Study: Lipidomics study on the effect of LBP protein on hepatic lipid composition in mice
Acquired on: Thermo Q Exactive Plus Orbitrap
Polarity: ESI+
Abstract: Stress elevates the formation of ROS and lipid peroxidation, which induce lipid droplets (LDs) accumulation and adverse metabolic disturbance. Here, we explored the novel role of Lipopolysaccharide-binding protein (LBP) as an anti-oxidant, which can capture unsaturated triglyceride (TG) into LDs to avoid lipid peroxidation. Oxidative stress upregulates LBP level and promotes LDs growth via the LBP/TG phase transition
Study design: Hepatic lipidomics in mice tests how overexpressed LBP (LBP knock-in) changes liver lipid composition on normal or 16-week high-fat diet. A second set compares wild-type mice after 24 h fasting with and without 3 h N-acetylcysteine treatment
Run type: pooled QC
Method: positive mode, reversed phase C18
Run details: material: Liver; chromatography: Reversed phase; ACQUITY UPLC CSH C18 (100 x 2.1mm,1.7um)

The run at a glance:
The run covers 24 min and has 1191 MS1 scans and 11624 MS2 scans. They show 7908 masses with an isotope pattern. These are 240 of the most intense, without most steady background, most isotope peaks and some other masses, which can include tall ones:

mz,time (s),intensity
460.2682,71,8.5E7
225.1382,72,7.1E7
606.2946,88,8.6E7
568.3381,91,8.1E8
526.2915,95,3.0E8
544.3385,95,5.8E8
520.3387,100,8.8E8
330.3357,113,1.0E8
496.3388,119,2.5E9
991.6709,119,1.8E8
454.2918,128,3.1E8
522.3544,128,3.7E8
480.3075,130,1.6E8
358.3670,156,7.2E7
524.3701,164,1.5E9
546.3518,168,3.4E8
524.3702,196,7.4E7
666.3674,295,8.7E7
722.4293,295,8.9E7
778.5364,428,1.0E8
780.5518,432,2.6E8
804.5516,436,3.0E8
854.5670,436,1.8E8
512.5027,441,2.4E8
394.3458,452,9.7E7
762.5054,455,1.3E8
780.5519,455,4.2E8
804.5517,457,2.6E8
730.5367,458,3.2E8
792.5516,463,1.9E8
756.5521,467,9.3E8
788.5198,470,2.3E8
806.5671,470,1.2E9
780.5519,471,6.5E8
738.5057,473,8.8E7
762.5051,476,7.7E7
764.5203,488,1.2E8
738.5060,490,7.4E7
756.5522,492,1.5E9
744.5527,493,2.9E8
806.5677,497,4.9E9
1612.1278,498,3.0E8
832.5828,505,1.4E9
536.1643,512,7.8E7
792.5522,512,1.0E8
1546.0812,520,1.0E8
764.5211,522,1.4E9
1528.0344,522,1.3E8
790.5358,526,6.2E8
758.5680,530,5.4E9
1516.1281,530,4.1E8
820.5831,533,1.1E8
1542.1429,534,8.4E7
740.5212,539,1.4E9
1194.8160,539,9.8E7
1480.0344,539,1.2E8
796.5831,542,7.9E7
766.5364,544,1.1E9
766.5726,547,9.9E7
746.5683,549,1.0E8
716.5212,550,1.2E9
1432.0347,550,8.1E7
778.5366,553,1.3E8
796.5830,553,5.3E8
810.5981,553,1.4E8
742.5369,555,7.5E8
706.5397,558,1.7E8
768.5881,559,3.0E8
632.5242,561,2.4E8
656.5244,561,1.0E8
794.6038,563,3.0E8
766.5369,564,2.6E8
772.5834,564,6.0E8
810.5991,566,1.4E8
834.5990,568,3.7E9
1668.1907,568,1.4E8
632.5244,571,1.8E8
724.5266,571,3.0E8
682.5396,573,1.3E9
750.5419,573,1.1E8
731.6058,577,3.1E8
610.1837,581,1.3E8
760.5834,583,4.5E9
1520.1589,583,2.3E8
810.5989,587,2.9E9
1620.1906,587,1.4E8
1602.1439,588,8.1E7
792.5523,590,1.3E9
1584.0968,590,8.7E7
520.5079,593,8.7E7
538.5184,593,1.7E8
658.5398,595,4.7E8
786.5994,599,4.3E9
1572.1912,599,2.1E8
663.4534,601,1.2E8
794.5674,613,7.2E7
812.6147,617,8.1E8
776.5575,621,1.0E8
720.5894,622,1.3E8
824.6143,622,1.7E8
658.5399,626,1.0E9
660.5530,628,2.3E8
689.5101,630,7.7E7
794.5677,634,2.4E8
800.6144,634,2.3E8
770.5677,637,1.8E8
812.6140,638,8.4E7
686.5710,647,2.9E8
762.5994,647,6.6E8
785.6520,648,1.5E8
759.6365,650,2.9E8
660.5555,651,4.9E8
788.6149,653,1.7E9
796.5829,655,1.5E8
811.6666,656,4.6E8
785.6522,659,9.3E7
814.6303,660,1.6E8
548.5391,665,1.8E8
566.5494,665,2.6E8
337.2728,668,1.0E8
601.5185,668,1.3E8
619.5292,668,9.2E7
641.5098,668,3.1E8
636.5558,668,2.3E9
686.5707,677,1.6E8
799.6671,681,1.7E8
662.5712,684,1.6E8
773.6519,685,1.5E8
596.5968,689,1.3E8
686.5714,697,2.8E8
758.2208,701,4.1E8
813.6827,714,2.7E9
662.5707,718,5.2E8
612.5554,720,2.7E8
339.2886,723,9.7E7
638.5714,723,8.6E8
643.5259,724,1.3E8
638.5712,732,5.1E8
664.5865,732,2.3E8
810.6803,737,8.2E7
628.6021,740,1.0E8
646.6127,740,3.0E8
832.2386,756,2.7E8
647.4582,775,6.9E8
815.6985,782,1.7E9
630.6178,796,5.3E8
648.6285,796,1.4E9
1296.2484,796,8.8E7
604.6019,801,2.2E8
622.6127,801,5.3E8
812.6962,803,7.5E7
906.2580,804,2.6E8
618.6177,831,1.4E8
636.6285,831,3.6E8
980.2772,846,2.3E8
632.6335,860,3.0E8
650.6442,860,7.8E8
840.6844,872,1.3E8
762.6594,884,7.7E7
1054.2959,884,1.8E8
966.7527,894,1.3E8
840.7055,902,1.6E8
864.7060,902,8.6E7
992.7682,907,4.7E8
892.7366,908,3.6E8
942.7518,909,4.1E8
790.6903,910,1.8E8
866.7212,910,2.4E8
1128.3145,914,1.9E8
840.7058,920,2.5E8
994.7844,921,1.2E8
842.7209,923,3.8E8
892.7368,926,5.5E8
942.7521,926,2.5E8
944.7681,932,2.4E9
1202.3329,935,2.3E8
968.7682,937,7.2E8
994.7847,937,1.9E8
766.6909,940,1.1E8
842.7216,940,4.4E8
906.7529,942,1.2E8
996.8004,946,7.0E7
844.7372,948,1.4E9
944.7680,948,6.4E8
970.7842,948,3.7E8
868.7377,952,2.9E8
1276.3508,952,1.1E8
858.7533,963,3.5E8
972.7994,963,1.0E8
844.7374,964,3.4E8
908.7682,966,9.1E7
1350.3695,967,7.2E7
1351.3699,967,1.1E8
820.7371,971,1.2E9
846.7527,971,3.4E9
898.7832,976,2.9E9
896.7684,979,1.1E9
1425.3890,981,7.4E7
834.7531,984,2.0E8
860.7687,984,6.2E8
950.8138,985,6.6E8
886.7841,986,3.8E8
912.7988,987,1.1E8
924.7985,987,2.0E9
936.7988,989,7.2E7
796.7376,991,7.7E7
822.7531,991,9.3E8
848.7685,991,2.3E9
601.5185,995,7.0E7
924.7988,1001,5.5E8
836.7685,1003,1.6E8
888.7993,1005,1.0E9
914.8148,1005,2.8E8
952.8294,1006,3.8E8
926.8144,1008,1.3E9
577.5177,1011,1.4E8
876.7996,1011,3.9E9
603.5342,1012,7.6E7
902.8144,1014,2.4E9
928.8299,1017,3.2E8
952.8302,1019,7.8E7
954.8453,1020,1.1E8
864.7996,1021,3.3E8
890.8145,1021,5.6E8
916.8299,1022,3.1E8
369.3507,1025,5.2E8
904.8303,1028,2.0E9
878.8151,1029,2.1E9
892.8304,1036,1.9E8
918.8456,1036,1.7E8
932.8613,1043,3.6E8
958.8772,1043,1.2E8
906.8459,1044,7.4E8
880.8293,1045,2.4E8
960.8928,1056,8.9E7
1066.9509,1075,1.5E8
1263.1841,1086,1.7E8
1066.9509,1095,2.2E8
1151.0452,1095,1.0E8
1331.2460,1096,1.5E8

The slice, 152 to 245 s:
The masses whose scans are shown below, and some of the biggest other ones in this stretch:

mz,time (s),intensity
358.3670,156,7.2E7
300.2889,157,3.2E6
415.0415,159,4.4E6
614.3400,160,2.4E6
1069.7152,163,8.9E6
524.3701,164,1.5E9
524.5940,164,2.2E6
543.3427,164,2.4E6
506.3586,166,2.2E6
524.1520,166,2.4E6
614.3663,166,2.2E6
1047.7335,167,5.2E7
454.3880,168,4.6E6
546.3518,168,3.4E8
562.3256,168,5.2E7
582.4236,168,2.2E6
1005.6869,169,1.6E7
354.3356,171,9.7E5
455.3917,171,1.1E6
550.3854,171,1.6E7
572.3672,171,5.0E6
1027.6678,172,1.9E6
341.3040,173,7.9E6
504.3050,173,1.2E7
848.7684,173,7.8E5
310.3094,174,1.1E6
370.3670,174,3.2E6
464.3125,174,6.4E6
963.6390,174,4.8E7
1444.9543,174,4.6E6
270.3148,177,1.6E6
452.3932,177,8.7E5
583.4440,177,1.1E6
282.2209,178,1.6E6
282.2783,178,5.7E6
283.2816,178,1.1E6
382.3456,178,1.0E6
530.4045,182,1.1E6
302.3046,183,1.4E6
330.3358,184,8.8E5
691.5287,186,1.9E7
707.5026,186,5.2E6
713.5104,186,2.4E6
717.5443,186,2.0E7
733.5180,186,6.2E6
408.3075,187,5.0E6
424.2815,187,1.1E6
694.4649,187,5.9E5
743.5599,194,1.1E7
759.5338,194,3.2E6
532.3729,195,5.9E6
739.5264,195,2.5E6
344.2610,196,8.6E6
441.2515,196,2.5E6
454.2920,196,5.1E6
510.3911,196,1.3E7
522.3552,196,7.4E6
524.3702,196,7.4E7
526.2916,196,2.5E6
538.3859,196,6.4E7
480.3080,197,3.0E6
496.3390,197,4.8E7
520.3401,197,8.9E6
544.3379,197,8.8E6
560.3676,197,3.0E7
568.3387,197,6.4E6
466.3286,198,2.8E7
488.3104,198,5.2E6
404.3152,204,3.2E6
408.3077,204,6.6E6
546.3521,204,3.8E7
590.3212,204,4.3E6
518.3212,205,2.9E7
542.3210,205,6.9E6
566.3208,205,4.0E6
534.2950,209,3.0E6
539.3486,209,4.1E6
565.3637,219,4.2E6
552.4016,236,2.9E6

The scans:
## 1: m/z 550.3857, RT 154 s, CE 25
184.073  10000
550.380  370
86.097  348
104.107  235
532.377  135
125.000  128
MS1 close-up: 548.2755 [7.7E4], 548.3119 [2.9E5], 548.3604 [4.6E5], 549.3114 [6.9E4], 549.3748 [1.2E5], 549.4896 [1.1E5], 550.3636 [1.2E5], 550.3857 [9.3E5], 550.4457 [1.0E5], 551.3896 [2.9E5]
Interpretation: [M+H]+ of LPC 20:1, C28H56NO7P (rule-based lipid annotation).
Fragment ions: 184.073: C5H15NO4P+

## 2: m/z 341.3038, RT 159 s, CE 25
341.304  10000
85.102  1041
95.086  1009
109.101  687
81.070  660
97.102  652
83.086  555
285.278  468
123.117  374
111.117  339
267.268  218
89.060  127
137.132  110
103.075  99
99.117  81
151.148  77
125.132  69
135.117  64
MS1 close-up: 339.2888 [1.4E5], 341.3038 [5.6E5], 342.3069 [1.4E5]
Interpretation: The ion is C21H41O3+. Confidence 1.00. Class: Glycerolipids.
Fragment ions: 81.070: C6H9+; 83.086: C6H11+; 85.102: C6H13+; 95.086: C7H11+; 97.102: C7H13+; 99.117: C7H15+; 103.075: C5H11O2+; 109.101: C8H13+; 111.117: C8H15+; 123.117: C9H15+; 125.132: C9H17+; 135.117: C10H15+; 137.132: C10H17+; 151.148: C11H19+; 267.268: C18H35O+; 285.278: C18H37O2+; 341.304: C21H41O3+ precursor

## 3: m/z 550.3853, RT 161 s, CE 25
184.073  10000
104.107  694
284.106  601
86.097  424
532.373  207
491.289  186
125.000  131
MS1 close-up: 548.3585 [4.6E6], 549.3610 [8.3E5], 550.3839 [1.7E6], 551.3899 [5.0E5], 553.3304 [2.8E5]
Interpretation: Lipid: LPC 20:1 (C28H56NO7P, [M+H]+).
Fragment ions: 86.097: C5H12N+; 104.107: C5H14NO+; 184.073: C5H15NO4P+; 284.106: C13H19NO4P+

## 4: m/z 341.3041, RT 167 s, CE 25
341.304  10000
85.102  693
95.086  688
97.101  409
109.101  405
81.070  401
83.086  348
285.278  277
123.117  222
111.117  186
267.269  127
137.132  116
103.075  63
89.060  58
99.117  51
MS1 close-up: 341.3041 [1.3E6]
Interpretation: The ion is C21H41O3+. Confidence 1.00.
Fragment ions: 81.070: C6H9+; 83.086: C6H11+; 85.102: C6H13+; 95.086: C7H11+; 97.101: C7H13+; 99.117: C7H15+; 103.075: C5H11O2+; 109.101: C8H13+; 111.117: C8H15+; 123.117: C9H15+; 137.132: C10H17+; 267.269: C18H35O+; 285.278: C18H37O2+; 341.304: C21H41O3+ precursor

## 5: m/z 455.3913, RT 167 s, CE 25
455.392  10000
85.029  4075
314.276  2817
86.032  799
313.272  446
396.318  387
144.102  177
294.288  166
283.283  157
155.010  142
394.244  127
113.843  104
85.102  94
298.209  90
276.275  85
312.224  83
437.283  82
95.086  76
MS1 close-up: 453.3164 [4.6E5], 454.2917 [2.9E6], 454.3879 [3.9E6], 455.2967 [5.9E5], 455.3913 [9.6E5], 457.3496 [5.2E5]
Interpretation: The ion is C27H52NO4+. What was isolated is the M+1 isotope of that ion. Confidence 0.92.

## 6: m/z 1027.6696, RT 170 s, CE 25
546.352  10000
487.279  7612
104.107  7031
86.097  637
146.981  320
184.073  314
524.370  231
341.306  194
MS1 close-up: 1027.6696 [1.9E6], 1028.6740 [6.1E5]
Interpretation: Fragments with one fitting formula: 104.107 C5H14NO+, 86.097 C5H12N+. No formula scored well. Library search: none.

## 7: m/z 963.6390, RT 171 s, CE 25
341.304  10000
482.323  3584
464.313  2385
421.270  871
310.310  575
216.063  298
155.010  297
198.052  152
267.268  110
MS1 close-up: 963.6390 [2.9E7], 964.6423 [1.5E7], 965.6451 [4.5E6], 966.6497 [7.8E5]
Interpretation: The ion is C46H97N2O14P2+.

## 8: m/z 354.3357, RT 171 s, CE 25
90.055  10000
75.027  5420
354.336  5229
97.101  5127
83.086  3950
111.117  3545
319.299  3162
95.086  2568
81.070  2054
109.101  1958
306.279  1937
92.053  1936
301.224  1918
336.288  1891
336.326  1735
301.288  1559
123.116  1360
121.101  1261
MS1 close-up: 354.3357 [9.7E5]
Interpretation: Likely formula C22H43NO2 ([M+H]+, ion C22H44NO2+). Confidence 0.70.
Fragment ions: 81.070: C6H9+; 83.086: C6H11+; 90.055: C3H8NO2+; 95.086: C7H11+; 97.101: C7H13+; 109.101: C8H13+; 111.117: C8H15+; 121.101: C9H13+; 123.116: C9H15+; 306.279: C20H36NO+; 319.299: C22H39O+; 336.326: C22H42NO+; 354.336: C22H44NO2+ precursor

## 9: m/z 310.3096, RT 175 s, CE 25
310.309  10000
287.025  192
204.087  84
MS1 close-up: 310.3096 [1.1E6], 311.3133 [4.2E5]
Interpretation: Tentative composition C20H40NO+. Possibly formed in the source.

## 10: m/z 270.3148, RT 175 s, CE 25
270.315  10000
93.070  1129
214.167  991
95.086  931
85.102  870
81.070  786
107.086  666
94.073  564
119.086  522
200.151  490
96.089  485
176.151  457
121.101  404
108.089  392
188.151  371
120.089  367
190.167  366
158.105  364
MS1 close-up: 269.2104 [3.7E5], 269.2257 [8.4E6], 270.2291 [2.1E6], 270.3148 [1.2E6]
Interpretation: Tentative composition C18H40N+. The spectrum may be mixed.

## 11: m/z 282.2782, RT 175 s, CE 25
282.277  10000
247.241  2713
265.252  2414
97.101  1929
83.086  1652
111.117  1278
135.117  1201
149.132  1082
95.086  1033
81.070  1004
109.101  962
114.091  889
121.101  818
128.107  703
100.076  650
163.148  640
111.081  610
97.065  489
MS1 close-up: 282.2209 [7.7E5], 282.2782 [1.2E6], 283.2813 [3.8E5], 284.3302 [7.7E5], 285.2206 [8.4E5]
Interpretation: The ion is C18H36NO+. Confidence 1.00.
Fragment ions: 81.070: C6H9+; 83.086: C6H11+; 95.086: C7H11+; 97.065: C6H9O+; 97.101: C7H13+; 100.076: C5H10NO+; 109.101: C8H13+; 111.081: C7H11O+; 111.117: C8H15+; 114.091: C6H12NO+; 121.101: C9H13+; 128.107: C7H14NO+; 135.117: C10H15+; 149.132: C11H17+; 282.277: C18H36NO+ precursor

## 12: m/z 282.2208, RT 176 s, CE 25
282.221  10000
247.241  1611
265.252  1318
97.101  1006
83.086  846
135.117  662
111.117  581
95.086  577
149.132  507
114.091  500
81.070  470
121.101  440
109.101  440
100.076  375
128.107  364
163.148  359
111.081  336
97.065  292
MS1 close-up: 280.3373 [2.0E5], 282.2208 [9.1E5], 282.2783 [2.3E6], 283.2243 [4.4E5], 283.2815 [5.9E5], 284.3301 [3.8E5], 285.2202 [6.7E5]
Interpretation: Tentative composition C20H28N+. This spectrum alone may not be enough to confirm it. Confidence 0.72. The spectrum may be mixed.
Fragment ions: 81.070: C6H9+; 83.086: C6H11+; 95.086: C7H11+; 97.101: C7H13+; 109.101: C8H13+; 111.117: C8H15+; 121.101: C9H13+; 135.117: C10H15+; 149.132: C11H17+; 163.148: C12H19+; 282.221: C20H28N+ precursor

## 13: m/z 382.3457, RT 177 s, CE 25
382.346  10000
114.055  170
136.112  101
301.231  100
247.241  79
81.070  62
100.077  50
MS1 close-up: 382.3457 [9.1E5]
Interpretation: Tentative composition C27H44N+. This scan alone may not settle the call.

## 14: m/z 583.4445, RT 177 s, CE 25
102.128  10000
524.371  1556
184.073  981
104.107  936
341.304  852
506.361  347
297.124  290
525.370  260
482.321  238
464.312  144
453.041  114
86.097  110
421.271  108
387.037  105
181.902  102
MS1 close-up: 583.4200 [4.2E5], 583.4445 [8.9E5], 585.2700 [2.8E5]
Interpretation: Fragments with one fitting formula: 104.107 C5H14NO+, 102.128 C6H16N+. Formula candidates: C29H64N2O7P+ 0.25. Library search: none.

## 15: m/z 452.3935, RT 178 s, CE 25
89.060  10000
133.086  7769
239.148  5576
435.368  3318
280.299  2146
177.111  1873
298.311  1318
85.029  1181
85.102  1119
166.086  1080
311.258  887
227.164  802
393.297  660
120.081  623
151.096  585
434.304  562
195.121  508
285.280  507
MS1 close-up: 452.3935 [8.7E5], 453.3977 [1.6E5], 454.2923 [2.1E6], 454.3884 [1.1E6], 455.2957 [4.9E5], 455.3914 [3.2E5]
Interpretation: Likely CCCCCCCCCCCCCCOCCOCCOCCOCCOCCO or a close isomer (C24H50O6, [M+NH4]+). Confidence 0.71.
Fragment ions: 85.029: C4H5O2+; 85.102: C6H13+; 151.096: C6H15O4+; 227.164: C13H23O3+; 239.148: C10H23O6+; 435.368: C24H51O6+

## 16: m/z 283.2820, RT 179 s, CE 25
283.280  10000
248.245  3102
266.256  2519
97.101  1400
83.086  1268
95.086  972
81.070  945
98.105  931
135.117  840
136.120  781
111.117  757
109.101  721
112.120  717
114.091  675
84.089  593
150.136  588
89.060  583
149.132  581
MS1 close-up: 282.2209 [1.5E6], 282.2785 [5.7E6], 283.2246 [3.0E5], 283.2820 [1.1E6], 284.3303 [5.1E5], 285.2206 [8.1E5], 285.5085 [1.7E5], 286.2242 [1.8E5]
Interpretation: The ion is C18H36NO+. What was isolated is the M+1 isotope of that ion.

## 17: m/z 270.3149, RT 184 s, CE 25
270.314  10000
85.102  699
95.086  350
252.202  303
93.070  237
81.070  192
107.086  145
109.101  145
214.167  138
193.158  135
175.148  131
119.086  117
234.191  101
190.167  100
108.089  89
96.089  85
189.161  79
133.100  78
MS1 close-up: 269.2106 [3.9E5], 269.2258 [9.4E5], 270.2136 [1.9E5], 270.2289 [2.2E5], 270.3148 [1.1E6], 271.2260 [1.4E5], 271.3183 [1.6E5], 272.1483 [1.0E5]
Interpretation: Fragments with one fitting formula: 85.102 C6H13+. No formula scored well. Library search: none.

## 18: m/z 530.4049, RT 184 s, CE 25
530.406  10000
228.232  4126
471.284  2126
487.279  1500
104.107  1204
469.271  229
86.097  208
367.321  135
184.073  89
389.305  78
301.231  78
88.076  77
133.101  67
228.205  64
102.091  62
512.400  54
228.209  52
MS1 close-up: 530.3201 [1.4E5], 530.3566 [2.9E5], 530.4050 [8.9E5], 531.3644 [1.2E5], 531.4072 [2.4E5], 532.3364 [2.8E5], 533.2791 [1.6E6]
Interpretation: Fragments with one fitting formula: 104.107 C5H14NO+, 86.097 C5H12N+. No formula scored well. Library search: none.

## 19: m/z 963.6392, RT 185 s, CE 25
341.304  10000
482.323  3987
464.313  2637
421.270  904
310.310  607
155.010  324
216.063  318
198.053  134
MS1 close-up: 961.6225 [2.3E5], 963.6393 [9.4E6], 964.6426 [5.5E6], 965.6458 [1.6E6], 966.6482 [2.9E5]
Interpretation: The ion is C46H97N2O14P2+.

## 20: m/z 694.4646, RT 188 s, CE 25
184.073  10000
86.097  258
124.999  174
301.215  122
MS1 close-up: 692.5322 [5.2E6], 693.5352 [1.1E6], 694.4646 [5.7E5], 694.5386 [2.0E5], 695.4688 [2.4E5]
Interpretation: Probably PC 27:1;O2, C35H68NO10P, as [M+H]+. Confidence 0.83.
Fragment ions: 184.073: C5H15NO4P+

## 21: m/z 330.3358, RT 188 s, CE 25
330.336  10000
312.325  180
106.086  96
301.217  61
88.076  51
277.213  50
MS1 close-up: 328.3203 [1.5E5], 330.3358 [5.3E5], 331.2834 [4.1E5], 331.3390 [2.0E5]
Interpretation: The ion is C20H44NO2+.

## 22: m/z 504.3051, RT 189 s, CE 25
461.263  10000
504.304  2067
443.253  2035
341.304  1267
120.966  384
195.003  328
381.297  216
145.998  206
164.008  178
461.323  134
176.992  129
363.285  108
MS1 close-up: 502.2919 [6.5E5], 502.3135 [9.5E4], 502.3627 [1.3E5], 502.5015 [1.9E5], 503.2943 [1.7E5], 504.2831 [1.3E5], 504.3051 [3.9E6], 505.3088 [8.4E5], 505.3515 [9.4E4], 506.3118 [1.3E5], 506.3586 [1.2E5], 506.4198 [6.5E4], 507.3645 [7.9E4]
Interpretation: Lipid LPE 18:0 (C23H48NO7P, [M+Na]+), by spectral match.
Fragment ions: 145.998: C2H6NNaO3P+; 164.008: C2H8NNaO4P+; 176.992: C3H7NaO5P+; 195.003: C3H9NaO6P+; 381.297: C21H42NaO4+; 443.253: C21H41NaO6P+; 504.304: C23H48NNaO7P+ precursor

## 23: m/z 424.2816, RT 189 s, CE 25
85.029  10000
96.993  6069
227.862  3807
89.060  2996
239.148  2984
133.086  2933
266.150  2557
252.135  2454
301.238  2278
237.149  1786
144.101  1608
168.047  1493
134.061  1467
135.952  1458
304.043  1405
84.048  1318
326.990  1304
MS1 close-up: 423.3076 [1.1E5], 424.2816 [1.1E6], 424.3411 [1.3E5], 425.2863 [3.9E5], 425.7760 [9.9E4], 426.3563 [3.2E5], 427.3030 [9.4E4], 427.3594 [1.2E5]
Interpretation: Fragments with one fitting formula: 89.060 C4H9O2+, 85.029 C4H5O2+. No formula scored well. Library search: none.

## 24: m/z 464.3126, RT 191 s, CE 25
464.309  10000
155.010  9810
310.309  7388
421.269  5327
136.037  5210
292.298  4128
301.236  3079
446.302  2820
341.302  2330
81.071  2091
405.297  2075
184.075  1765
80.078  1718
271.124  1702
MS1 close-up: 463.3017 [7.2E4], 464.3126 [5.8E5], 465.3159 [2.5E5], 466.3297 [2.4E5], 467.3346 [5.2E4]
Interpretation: This mass peaks at the same time as that of scan 7, which has this ion among its fragments, so it may be a piece broken off in the ion source. From this scan alone: Precursor loses H2O to 446.302. Fragments with one fitting formula: 81.071 C6H9+. No formula scored well. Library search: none.

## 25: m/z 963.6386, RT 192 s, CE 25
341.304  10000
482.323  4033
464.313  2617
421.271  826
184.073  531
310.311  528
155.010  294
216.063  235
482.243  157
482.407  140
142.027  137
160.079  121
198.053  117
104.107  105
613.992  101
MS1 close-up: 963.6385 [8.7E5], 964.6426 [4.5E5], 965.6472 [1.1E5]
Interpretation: Comes out with scan 22, and the two masses fit one molecule, C23H48NO7P, as [M+Na]+ there and [2M+H]+ here. So this ion is probably C46H97N2O14P2+.

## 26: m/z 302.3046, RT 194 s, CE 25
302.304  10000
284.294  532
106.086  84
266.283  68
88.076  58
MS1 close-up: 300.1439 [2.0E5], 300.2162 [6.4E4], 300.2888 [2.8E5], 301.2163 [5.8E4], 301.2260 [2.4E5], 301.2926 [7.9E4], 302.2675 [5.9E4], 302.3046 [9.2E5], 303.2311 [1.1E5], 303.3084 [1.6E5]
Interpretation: The ion is C18H40NO2+.

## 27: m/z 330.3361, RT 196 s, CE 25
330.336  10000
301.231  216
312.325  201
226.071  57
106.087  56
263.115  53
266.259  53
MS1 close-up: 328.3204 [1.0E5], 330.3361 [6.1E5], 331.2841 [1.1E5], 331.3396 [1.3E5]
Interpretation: Tentative composition C20H44NO2+.

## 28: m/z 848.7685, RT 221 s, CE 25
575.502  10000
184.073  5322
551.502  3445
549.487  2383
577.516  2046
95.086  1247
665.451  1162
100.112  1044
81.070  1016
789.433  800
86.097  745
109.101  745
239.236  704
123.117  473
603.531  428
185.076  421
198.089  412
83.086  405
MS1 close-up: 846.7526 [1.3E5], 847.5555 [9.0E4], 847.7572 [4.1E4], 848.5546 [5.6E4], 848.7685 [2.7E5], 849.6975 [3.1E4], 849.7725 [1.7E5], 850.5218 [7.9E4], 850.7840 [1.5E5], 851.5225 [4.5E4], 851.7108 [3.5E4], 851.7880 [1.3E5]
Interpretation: Precursor ion composition C53H102NO6+; no structure assigned.
Fragment ions: 81.070: C6H9+; 83.086: C6H11+; 86.097: C5H12N+; 95.086: C7H11+; 100.112: C6H14N+; 109.101: C8H13+; 123.117: C9H15+; 549.487: C35H65O4+; 551.502: C35H67O4+; 575.502: C37H67O4+

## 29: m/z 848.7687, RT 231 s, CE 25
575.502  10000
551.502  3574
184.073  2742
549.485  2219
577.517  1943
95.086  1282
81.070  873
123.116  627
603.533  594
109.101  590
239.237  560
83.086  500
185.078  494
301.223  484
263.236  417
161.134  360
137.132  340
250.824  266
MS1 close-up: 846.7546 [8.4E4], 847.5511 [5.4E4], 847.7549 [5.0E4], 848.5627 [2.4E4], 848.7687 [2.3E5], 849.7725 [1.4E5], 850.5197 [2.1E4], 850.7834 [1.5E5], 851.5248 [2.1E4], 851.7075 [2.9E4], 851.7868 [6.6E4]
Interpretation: triacylglycerol; TG 50:2; C53H98O6; [M+NH4]+. Sum composition; the individual chains are not resolved.
Fragment ions: 81.070: C6H9+; 83.086: C6H11+; 95.086: C7H11+; 109.101: C8H13+; 123.116: C9H15+; 239.237: C16H31O+

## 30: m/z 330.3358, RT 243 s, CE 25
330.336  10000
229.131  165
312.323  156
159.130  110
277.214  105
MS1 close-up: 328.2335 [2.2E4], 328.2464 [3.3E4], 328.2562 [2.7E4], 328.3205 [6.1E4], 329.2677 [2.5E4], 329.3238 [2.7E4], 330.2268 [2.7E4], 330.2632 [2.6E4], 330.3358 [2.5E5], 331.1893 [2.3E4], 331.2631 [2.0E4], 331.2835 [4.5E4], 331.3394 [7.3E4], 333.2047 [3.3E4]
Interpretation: Tentative composition C20H44NO2+.

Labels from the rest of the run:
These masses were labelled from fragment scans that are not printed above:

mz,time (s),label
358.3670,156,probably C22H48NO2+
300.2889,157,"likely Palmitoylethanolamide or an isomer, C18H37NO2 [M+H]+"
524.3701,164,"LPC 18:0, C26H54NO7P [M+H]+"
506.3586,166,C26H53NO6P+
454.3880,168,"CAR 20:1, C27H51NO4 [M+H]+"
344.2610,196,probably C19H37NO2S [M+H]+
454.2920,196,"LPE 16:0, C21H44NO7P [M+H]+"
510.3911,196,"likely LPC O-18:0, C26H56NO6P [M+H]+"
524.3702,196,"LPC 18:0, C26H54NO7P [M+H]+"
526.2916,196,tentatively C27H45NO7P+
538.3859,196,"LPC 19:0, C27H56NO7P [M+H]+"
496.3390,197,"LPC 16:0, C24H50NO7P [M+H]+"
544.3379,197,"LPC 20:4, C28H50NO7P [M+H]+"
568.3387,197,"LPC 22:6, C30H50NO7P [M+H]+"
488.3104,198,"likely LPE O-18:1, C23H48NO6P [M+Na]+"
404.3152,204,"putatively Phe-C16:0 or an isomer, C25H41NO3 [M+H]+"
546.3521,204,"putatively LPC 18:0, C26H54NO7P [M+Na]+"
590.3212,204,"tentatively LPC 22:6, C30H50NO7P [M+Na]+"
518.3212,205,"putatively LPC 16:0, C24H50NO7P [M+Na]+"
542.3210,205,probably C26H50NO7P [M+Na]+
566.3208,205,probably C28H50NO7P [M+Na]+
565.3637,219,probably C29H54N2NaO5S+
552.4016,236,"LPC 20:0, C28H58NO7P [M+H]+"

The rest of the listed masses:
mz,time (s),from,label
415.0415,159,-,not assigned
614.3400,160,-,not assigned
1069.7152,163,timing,probably [2M+Na]+ of the molecule that gives 524.3701 (LPC 18:0)
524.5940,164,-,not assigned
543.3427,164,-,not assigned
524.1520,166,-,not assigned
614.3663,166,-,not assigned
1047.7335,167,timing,probably [2M+H]+ of the molecule that gives 524.3701 (LPC 18:0)
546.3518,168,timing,probably [M+Na]+ of the molecule that gives 524.3701 (LPC 18:0)
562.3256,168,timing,probably [M+K]+ of the molecule that gives 524.3701 (LPC 18:0)
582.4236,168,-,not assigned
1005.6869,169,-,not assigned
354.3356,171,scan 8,probably C22H43NO2 [M+H]+
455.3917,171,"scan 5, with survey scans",probably an isotope peak of 454.3880
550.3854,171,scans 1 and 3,"LPC 20:1, C28H56NO7P [M+H]+"
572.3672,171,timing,probably [M+Na]+ of the molecule that gives 550.3854 (LPC 20:1)
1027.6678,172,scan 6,not assigned
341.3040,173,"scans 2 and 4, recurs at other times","C21H41O3+ (perhaps background, or a peak's tail)"
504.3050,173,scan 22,"putatively LPE 18:0, C23H48NO7P [M+Na]+"
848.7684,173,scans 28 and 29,"TG 50:2, C53H98O6 [M+NH4]+"
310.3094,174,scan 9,tentatively C20H40NO+
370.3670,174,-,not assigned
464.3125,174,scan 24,not assigned
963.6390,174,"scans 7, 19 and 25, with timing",probably [2M+H]+ of the molecule that gives 504.3050 (putatively LPE 18:0)
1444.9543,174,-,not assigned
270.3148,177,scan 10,tentatively C18H40N+ (the spectrum may be mixed)
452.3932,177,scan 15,"likely CCCCCCCCCCCCCCOCCOCCOCCOCCOCCO or an isomer, C24H50O6 [M+NH4]+, usually a lab contaminant"
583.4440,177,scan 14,not assigned
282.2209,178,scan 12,tentatively C20H28N+ (the spectrum may be mixed)
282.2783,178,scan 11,C18H36NO+
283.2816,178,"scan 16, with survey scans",probably an isotope peak of 282.2783
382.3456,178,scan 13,tentatively C27H44N+
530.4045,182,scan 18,not assigned
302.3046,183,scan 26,probably C18H40NO2+
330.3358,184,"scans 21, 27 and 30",probably C20H44NO2+
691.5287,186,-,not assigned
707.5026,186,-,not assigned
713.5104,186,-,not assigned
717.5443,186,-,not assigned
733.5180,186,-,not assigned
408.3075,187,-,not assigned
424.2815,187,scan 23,not assigned
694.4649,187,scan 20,"likely PC 27:1;O2, C35H68NO10P [M+H]+"
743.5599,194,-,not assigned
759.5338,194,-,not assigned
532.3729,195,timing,probably [M+Na]+ of the molecule that gives 510.3911 (likely LPC O-18:0)
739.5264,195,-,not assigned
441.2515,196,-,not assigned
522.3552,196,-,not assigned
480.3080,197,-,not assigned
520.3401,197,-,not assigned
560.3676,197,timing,probably [M+Na]+ of the molecule that gives 538.3859 (LPC 19:0)
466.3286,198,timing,probably [M+H]+ of the molecule that gives 488.3104 (likely LPE O-18:1)
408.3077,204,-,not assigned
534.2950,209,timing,probably [M+K]+ of the molecule that gives 518.3212 (putatively LPC 16:0)
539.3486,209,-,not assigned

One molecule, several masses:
- At 164 s, 5 masses probably come from one molecule, LPC 18:0 (C26H54NO7P): 524.3701 [M+H]+, 546.3518 [M+Na]+, 562.3256 [M+K]+, 1047.7335 [2M+H]+ and 1069.7152 [2M+Na]+.
- At 171 s, 2 masses probably come from one molecule, LPC 20:1 (C28H56NO7P): 550.3854 [M+H]+ and 572.3672 [M+Na]+.
- At 173 s, 2 masses probably come from one molecule, putatively LPE 18:0 (C23H48NO7P): 504.3050 [M+Na]+ and 963.6390 [2M+H]+.
- At 196 s, 2 masses probably come from one molecule, LPC 19:0 (C27H56NO7P): 538.3859 [M+H]+ and 560.3676 [M+Na]+.
- At 196 s, 2 masses probably come from one molecule, likely LPC O-18:0 (C26H56NO6P): 510.3911 [M+H]+ and 532.3729 [M+Na]+.
- At 198 s, 2 masses probably come from one molecule, likely LPE O-18:1 (C23H48NO6P): 488.3104 [M+Na]+ and 466.3286 [M+H]+.
- At 205 s, 2 masses probably come from one molecule, putatively LPC 16:0 (C24H50NO7P): 518.3212 [M+Na]+ and 534.2950 [M+K]+.